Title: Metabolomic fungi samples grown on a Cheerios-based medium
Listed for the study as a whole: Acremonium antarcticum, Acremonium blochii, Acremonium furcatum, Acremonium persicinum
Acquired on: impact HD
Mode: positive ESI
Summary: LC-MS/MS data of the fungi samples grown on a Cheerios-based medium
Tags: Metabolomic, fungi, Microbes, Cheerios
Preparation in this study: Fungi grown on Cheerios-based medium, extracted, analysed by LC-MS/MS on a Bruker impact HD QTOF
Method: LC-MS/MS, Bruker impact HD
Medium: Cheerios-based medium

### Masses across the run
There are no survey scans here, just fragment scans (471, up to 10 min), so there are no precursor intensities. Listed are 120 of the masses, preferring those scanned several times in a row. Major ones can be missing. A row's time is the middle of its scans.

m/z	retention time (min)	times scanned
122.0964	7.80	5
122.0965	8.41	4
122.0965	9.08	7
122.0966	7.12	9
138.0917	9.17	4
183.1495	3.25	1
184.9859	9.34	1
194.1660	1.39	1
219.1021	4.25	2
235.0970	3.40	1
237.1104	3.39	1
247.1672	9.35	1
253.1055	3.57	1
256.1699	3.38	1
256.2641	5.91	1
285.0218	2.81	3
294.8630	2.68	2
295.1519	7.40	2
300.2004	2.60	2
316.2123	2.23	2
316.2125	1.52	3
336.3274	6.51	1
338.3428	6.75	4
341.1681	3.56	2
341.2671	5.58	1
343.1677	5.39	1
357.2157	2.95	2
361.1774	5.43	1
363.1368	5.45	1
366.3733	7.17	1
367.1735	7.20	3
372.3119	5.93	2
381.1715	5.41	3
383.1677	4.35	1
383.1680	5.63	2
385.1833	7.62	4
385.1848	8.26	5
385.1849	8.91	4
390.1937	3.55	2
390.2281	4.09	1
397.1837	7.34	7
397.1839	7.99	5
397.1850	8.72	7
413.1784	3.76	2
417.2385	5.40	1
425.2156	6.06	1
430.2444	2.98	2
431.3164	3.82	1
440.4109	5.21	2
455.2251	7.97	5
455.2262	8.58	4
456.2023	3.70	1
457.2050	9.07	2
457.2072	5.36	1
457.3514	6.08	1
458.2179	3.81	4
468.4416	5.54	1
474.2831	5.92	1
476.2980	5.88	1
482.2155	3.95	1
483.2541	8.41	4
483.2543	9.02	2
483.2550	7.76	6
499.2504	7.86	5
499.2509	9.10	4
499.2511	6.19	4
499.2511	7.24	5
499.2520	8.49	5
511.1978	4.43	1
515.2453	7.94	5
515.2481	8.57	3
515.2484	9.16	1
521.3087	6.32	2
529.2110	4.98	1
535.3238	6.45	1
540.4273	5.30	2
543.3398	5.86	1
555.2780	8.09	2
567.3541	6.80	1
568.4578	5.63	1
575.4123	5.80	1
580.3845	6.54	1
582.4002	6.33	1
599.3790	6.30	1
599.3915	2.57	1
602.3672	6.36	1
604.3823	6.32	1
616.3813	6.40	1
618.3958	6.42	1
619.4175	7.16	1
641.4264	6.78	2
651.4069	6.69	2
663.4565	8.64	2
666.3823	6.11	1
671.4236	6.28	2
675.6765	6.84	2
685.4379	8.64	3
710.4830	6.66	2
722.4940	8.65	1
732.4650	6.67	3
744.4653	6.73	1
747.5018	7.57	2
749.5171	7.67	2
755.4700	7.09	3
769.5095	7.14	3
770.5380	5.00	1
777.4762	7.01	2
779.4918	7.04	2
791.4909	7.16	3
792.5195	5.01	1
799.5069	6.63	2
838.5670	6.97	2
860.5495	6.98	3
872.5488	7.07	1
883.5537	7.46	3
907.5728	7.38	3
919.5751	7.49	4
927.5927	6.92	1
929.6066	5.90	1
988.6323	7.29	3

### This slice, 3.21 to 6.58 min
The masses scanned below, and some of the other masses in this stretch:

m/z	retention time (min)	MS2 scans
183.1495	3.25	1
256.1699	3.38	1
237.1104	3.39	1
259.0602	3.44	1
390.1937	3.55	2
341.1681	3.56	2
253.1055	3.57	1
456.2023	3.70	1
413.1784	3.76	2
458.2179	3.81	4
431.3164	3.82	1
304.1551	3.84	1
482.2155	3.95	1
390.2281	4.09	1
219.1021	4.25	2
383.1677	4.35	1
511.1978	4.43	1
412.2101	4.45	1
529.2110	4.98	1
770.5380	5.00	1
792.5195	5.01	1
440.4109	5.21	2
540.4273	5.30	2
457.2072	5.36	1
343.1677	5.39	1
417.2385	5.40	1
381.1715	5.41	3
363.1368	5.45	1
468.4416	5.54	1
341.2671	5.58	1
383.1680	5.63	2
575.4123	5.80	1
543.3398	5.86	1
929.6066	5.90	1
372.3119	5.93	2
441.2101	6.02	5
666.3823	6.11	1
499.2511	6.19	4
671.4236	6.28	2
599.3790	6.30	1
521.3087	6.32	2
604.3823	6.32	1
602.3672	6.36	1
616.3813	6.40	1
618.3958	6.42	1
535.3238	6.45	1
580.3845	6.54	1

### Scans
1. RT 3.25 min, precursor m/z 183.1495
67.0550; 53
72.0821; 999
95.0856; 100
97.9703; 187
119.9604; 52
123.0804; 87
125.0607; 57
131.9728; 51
The ion is C10H19N2O+. This scan alone may not settle the call.

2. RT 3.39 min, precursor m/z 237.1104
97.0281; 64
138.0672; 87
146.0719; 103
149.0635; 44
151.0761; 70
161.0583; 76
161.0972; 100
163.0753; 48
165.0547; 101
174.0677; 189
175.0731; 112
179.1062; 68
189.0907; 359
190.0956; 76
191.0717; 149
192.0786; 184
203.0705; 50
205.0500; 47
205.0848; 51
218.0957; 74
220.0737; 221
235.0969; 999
Tentative composition C11H18NaO4+. This spectrum alone may not be enough to confirm it. Some main peaks are unassigned, so the spectrum may be mixed.

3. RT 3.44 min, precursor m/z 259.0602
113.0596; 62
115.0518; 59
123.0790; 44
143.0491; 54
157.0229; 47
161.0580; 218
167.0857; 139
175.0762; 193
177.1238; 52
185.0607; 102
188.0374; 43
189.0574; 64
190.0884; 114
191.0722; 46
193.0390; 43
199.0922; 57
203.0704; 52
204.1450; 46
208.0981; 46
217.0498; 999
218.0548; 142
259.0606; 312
Mass differences fit C2H2O to 217.0498, C2H2O3 to 185.0607. Formula candidates: C14H11O5+, score 0.68. Top candidate: [M+H]+ of C14H10O5. Assuming C14H11O5+: fragment formulas: 217.0498 C12H9O4+, 203.0704 C12H11O3+, 185.0607 C12H9O2+, 175.0762 C11H11O2+, 143.0491 C10H7O+.

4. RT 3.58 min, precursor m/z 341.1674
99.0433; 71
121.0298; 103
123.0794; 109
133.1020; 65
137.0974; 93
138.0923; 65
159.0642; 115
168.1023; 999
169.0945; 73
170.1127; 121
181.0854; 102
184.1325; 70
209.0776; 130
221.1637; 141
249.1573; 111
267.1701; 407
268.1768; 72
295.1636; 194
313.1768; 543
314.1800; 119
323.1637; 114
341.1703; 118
Small ions: 138.0923 C8H12NO+, 133.1020 C10H13+.

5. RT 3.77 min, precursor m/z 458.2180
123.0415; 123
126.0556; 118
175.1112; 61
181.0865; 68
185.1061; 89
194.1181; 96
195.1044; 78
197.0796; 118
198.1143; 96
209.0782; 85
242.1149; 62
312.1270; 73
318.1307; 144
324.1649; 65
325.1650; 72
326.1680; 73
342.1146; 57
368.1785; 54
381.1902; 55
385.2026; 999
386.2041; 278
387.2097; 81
Small ions: 126.0556 C6H8NO2+.

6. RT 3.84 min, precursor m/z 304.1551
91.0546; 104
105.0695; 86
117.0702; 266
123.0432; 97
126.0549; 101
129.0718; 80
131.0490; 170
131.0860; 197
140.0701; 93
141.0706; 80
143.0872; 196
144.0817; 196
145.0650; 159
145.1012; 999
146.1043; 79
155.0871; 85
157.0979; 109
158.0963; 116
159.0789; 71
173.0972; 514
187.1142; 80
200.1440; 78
Tentative composition C17H22NO4+. Estimated probability 0.88.
Assigned peaks:
91.0546: C7H7+
105.0695: C8H9+ (C9H13NO4 lost)
117.0702: C9H9+ (C8H13NO4 lost)
126.0549: C6H8NO2+ (C11H14O2 lost)
131.0490: C9H7O+ (C8H15NO3 lost)
131.0860: C10H11+ (C7H11NO4 lost)
140.0701: C7H10NO2+ (C10H12O2 lost)
141.0706: C11H9+ (C6H13NO4 lost)
144.0817: C10H10N+ (C7H12O4 lost)
145.0650: C10H9O+ (C7H13NO3 lost)
145.1012: C11H13+ (C6H9NO4 lost)
158.0963: C11H12N+ (C6H10O4 lost)
173.0972: C12H13O+ (C5H9NO3 lost)
200.1440: C14H18N+ (C3H4O4 lost)

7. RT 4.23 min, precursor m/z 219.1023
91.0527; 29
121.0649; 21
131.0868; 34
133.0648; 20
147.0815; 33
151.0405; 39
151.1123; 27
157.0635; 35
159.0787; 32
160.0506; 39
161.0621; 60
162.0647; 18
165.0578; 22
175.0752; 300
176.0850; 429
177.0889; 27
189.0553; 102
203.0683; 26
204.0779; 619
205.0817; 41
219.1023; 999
Tentative composition C13H15O3+. Possibly formed in the source. Estimated probability 0.90.
Assigned peaks:
147.0815: C10H11O+ (C3H4O2 lost)
175.0752: C11H11O2+ (C2H4O lost)
189.0553: C11H9O3+ (C2H6 lost)
204.0779: C12H12O3+•
219.1023: C13H15O3+ precursor

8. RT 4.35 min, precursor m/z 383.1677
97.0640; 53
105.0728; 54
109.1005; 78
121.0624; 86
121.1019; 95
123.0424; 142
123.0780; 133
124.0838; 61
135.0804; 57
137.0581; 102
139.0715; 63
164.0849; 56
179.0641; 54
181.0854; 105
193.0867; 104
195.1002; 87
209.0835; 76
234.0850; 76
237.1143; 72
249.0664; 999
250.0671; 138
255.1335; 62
Small ions: 121.1019 C9H13+, 109.1005 C8H13+.

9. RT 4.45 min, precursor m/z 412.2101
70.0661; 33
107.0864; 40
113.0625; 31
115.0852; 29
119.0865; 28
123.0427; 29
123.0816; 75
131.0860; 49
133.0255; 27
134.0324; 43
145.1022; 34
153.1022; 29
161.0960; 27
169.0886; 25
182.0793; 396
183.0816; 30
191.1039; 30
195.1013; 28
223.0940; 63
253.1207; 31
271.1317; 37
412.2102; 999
Tentative composition C22H31NNaO5+. Estimated probability 0.54.
Assigned peaks:
70.0661: C4H8N+
107.0864: C8H11+
119.0865: C9H11+
123.0816: C8H11O+
131.0860: C10H11+
133.0255: C6H6NaO2+
145.1022: C11H13+
161.0960: C11H13O+
182.0793: C7H13NNaO3+
191.1039: C10H16NaO2+
223.0940: C10H16NaO4+ (C12H15NO lost)
253.1207: C15H18NaO2+ (C7H13NO3 lost)
412.2102: C22H31NNaO5+ precursor
Candidates for C22H31NO5 [M+Na]+, with the chance of each:
Purpuride C, CC(=O)NC(C(=O)OC1CCC(C)(C)C2CC=C3C(=O)OC=C3C12C)C(C)C, p=0.20
Purpuride D, CC(=O)NC(C(=O)OC1CCC(C)(C)C2C=CC3=C(COC3=O)C12C)C(C)C, p=0.08
CCC(O)C(C=C(C)C=C1C=CC2=NCCC3OC123)OC1CCC(O)C(C)O1, p=0.04
other, p=0.68

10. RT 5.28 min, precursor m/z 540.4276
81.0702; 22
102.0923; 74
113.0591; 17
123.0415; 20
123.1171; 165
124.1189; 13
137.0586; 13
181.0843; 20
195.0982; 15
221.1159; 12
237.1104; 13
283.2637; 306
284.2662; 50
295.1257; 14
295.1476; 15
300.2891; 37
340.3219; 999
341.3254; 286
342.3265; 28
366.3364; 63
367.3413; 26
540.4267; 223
Likely formula C31H57NO6 ([M+H]+, ion C31H58NO6+). Estimated probability 0.81. Class: Fatty Acyls.
Assigned peaks:
102.0923: C5H12NO+
123.1171: C9H15+
283.2637: C18H35O2+
340.3219: C21H42NO2+
366.3364: C23H44NO2+ (C8H14O4 lost)
540.4267: C31H58NO6+ precursor
Candidates for C31H57NO6 [M+H]+, with the chance of each:
CCCCCCCCCCCCCCCC(=O)OCCN1C(C)(C)CC(OC(=O)CCC(=O)O)CC1(C)C (in silico), p=0.23
other, p=0.77

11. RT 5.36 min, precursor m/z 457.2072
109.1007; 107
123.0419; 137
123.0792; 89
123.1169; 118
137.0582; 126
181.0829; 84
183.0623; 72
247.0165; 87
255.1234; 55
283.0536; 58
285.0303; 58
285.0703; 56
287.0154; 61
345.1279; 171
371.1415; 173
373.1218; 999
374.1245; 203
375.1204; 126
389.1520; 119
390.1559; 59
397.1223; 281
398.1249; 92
Small ions: 123.1169 C9H15+, 109.1007 C8H13+.

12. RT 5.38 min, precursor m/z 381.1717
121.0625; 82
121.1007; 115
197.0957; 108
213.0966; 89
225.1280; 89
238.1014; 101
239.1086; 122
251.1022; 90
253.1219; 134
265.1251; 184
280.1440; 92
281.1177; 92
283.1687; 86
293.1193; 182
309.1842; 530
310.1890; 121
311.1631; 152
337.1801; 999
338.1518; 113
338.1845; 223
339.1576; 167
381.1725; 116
Likely calcium adduct ion: CaC16H34O5Cl+. Estimated probability 0.66.

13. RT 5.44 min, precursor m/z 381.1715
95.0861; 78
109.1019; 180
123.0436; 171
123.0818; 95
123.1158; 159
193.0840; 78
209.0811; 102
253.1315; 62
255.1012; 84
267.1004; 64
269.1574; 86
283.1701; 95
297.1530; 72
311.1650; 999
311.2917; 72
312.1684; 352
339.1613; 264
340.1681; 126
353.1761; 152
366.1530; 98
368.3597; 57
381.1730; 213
Likely formula C23H24O5 ([M+H]+, ion C23H25O5+). Estimated probability 0.85.
Assigned peaks:
95.0861: C7H11+
109.1019: C8H13+
255.1012: C16H15O3+ (C7H10O2 lost)
267.1004: C17H15O3+ (C6H10O2 lost)
283.1701: C19H23O2+ (C4H2O3 lost)
311.1650: C20H23O3+ (C3H2O2 lost)
339.1613: C21H23O4+ (C2H2O lost)
340.1681: C21H24O4+•
353.1761: C22H25O4+ (CO lost)
381.1730: C23H25O5+ precursor
Candidates for C23H24O5 [M+H]+, with the chance of each:
rotiorin, CCC(C)C=C(C)C=CC1=CC2=CC3=C(C(C)=O)C(=O)OC3(C)C(=O)C2=CO1, p=0.34
CCC(C)C=C(C)C=CC1=CC2=CC(=O)C3(C)OC(=O)C(C(C)=O)=C3C2=CO1, p=0.20
other, p=0.46

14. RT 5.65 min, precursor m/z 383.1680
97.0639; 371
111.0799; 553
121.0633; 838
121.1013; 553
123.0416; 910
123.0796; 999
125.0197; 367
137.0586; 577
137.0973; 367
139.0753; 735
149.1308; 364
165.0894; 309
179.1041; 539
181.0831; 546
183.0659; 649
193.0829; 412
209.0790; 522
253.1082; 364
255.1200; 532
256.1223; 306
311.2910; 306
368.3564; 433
Tentative composition C19H27O8+. This scan alone may not settle the call.

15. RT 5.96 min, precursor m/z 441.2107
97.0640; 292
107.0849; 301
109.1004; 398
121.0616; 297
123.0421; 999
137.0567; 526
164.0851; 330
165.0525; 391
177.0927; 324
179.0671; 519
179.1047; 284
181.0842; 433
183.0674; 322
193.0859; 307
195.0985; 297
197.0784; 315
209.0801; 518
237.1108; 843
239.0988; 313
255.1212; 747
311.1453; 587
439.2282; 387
Likely formula C20H34O9 ([M+Na]+, ion C20H34NaO9+). Estimated probability 0.75.
Assigned peaks:
97.0640: C6H9O+
107.0849: C8H11+
109.1004: C8H13+
121.0616: C6H10NaO+
165.0525: C7H10NaO3+
179.0671: C8H12NaO3+
179.1047: C9H16NaO2+
181.0842: C8H14NaO3+
193.0859: C11H13O3+
197.0784: C8H14NaO4+
255.1212: C11H20NaO5+ (C9H14O4 lost)
311.1453: C14H24NaO6+ (C6H10O3 lost)

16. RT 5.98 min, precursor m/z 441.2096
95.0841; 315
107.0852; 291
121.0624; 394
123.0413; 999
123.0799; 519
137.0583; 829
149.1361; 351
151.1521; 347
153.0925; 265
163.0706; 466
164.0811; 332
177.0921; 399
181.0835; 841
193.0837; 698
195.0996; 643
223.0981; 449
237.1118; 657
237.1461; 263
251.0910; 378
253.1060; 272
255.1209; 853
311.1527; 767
Likely formula C20H34O9 ([M+Na]+, ion C20H34NaO9+). This scan alone may not settle the call. Estimated probability 0.74.
Assigned peaks:
107.0852: C8H11+
121.0624: C6H10NaO+
123.0799: C8H11O+
177.0921: C11H13O2+
181.0835: C8H14NaO3+
193.0837: C9H14NaO3+
223.0981: C12H15O4+
237.1461: C12H22NaO3+
255.1209: C11H20NaO5+ (C9H14O4 lost)

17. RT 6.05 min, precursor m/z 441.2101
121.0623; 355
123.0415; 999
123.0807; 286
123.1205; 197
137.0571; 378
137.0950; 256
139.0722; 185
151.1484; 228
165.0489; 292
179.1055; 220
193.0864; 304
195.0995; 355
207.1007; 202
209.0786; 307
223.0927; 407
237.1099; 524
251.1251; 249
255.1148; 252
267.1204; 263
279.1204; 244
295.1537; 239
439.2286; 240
Likely formula C20H34O9 ([M+Na]+, ion C20H34NaO9+). This scan alone may not settle the call. Estimated probability 0.81.
Assigned peaks:
121.0623: C6H10NaO+
123.0807: C8H11O+
139.0722: C6H12NaO2+
151.1484: C11H19+
179.1055: C9H16NaO2+
193.0864: C11H13O3+
251.1251: C12H20NaO4+ (C8H14O5 lost)
267.1204: C12H20NaO5+ (C8H14O4 lost)
279.1204: C13H20NaO5+ (C7H14O4 lost)

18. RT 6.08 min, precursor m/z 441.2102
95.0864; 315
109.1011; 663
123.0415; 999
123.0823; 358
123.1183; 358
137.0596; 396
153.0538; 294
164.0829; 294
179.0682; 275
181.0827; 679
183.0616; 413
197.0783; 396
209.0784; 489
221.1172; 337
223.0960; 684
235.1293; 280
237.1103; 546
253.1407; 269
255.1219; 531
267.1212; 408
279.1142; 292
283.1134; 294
Likely formula C20H34O9 ([M+Na]+, ion C20H34NaO9+). This scan alone may not settle the call. Estimated probability 0.81.
Assigned peaks:
95.0864: C7H11+
109.1011: C8H13+
164.0829: C10H12O2+•
179.0682: C8H12NaO3+
181.0827: C8H14NaO3+
197.0783: C8H14NaO4+
221.1172: C13H17O3+
223.0960: C12H15O4+
235.1293: C12H20NaO3+
253.1407: C12H22NaO4+ (C8H12O5 lost)
267.1212: C12H20NaO5+ (C8H14O4 lost)

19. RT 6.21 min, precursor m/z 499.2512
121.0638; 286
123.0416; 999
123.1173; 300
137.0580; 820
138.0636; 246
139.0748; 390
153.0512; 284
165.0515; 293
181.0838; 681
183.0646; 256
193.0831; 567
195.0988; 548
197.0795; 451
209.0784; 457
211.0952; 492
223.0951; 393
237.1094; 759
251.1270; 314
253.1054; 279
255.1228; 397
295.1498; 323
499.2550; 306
Small ions: 123.1173 C9H15+.

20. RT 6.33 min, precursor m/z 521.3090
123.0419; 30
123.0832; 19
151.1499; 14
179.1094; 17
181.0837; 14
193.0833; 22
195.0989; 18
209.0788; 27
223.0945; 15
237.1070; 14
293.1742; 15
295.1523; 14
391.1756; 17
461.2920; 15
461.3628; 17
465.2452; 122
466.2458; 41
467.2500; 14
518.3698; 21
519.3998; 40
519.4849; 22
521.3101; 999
Likely formula C27H46O8 ([M+Na]+, ion C27H46NaO8+). This scan alone may not settle the call. Estimated probability 0.80.
Assigned peaks:
181.0837: C8H14NaO3+
193.0833: C9H14NaO3+
223.0945: C10H16NaO4+
295.1523: C14H24NaO5+
391.1756: C19H28NaO7+ (C8H18O lost)
461.2920: C27H41O6+
465.2452: C23H38NaO8+ (C4H8 lost)
521.3101: C27H46NaO8+ precursor

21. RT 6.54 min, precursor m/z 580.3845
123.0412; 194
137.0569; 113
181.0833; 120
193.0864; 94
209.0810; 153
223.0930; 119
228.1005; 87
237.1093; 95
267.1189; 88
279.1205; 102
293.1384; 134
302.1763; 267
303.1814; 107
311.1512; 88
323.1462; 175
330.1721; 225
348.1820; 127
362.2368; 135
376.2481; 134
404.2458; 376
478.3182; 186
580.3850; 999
No confident match or formula.

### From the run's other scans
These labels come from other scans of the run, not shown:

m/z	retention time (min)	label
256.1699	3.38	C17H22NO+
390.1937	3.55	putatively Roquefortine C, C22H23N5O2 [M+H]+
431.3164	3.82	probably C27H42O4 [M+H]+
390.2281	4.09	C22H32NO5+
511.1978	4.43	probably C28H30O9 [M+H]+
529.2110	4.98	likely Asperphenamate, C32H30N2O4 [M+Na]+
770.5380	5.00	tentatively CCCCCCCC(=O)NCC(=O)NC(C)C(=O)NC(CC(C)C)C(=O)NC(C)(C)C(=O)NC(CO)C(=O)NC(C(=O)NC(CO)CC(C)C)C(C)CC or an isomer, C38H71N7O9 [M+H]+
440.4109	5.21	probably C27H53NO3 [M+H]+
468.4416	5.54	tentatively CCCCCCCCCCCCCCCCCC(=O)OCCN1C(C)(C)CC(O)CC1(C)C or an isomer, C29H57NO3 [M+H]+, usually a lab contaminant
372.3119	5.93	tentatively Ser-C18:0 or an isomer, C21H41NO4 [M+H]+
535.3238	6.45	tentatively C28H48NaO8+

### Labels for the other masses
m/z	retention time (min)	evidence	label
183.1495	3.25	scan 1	probably C10H19N2O+
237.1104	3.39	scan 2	tentatively C11H18NaO4+ (the spectrum may be mixed)
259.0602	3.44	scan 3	not assigned
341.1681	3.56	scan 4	not assigned
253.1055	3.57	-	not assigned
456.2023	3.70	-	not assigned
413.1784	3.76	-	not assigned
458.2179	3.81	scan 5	not assigned
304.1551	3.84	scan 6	tentatively C17H22NO4+
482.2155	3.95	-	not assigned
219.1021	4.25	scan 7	tentatively C13H15O3+
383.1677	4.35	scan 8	not assigned
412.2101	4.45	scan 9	tentatively C22H31NNaO5+
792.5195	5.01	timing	probably [M+Na]+ of the molecule that gives 770.5380 (C38H71N7O9)
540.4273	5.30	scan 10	probably C31H57NO6 [M+H]+
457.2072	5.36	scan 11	not assigned
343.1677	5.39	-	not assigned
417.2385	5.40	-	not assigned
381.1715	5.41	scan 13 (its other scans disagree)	probably C23H24O5 [M+H]+
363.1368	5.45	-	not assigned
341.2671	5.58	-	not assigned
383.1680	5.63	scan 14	tentatively C19H27O8+
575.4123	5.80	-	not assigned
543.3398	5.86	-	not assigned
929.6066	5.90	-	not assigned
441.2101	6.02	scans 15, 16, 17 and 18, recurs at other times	probably C20H34O9 [M+Na]+ (perhaps background, or a peak's tail)
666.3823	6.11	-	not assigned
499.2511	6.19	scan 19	not assigned
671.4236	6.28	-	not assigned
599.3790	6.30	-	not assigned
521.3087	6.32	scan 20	probably C27H46O8 [M+Na]+
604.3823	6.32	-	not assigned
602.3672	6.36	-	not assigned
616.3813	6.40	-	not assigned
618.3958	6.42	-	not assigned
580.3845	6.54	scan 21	not assigned

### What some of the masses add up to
- At 5.00 min, 2 masses probably come from one molecule, tentatively CCCCCCCC(=O)NCC(=O)NC(C)C(=O)NC(CC(C)C)C(=O)NC(C)(C)C(=O)NC(CO)C(=O)NC(C(=O)NC(CO)CC(C)C)C(C)CC or an isomer (C38H71N7O9): 770.5380 [M+H]+ and 792.5195 [M+Na]+.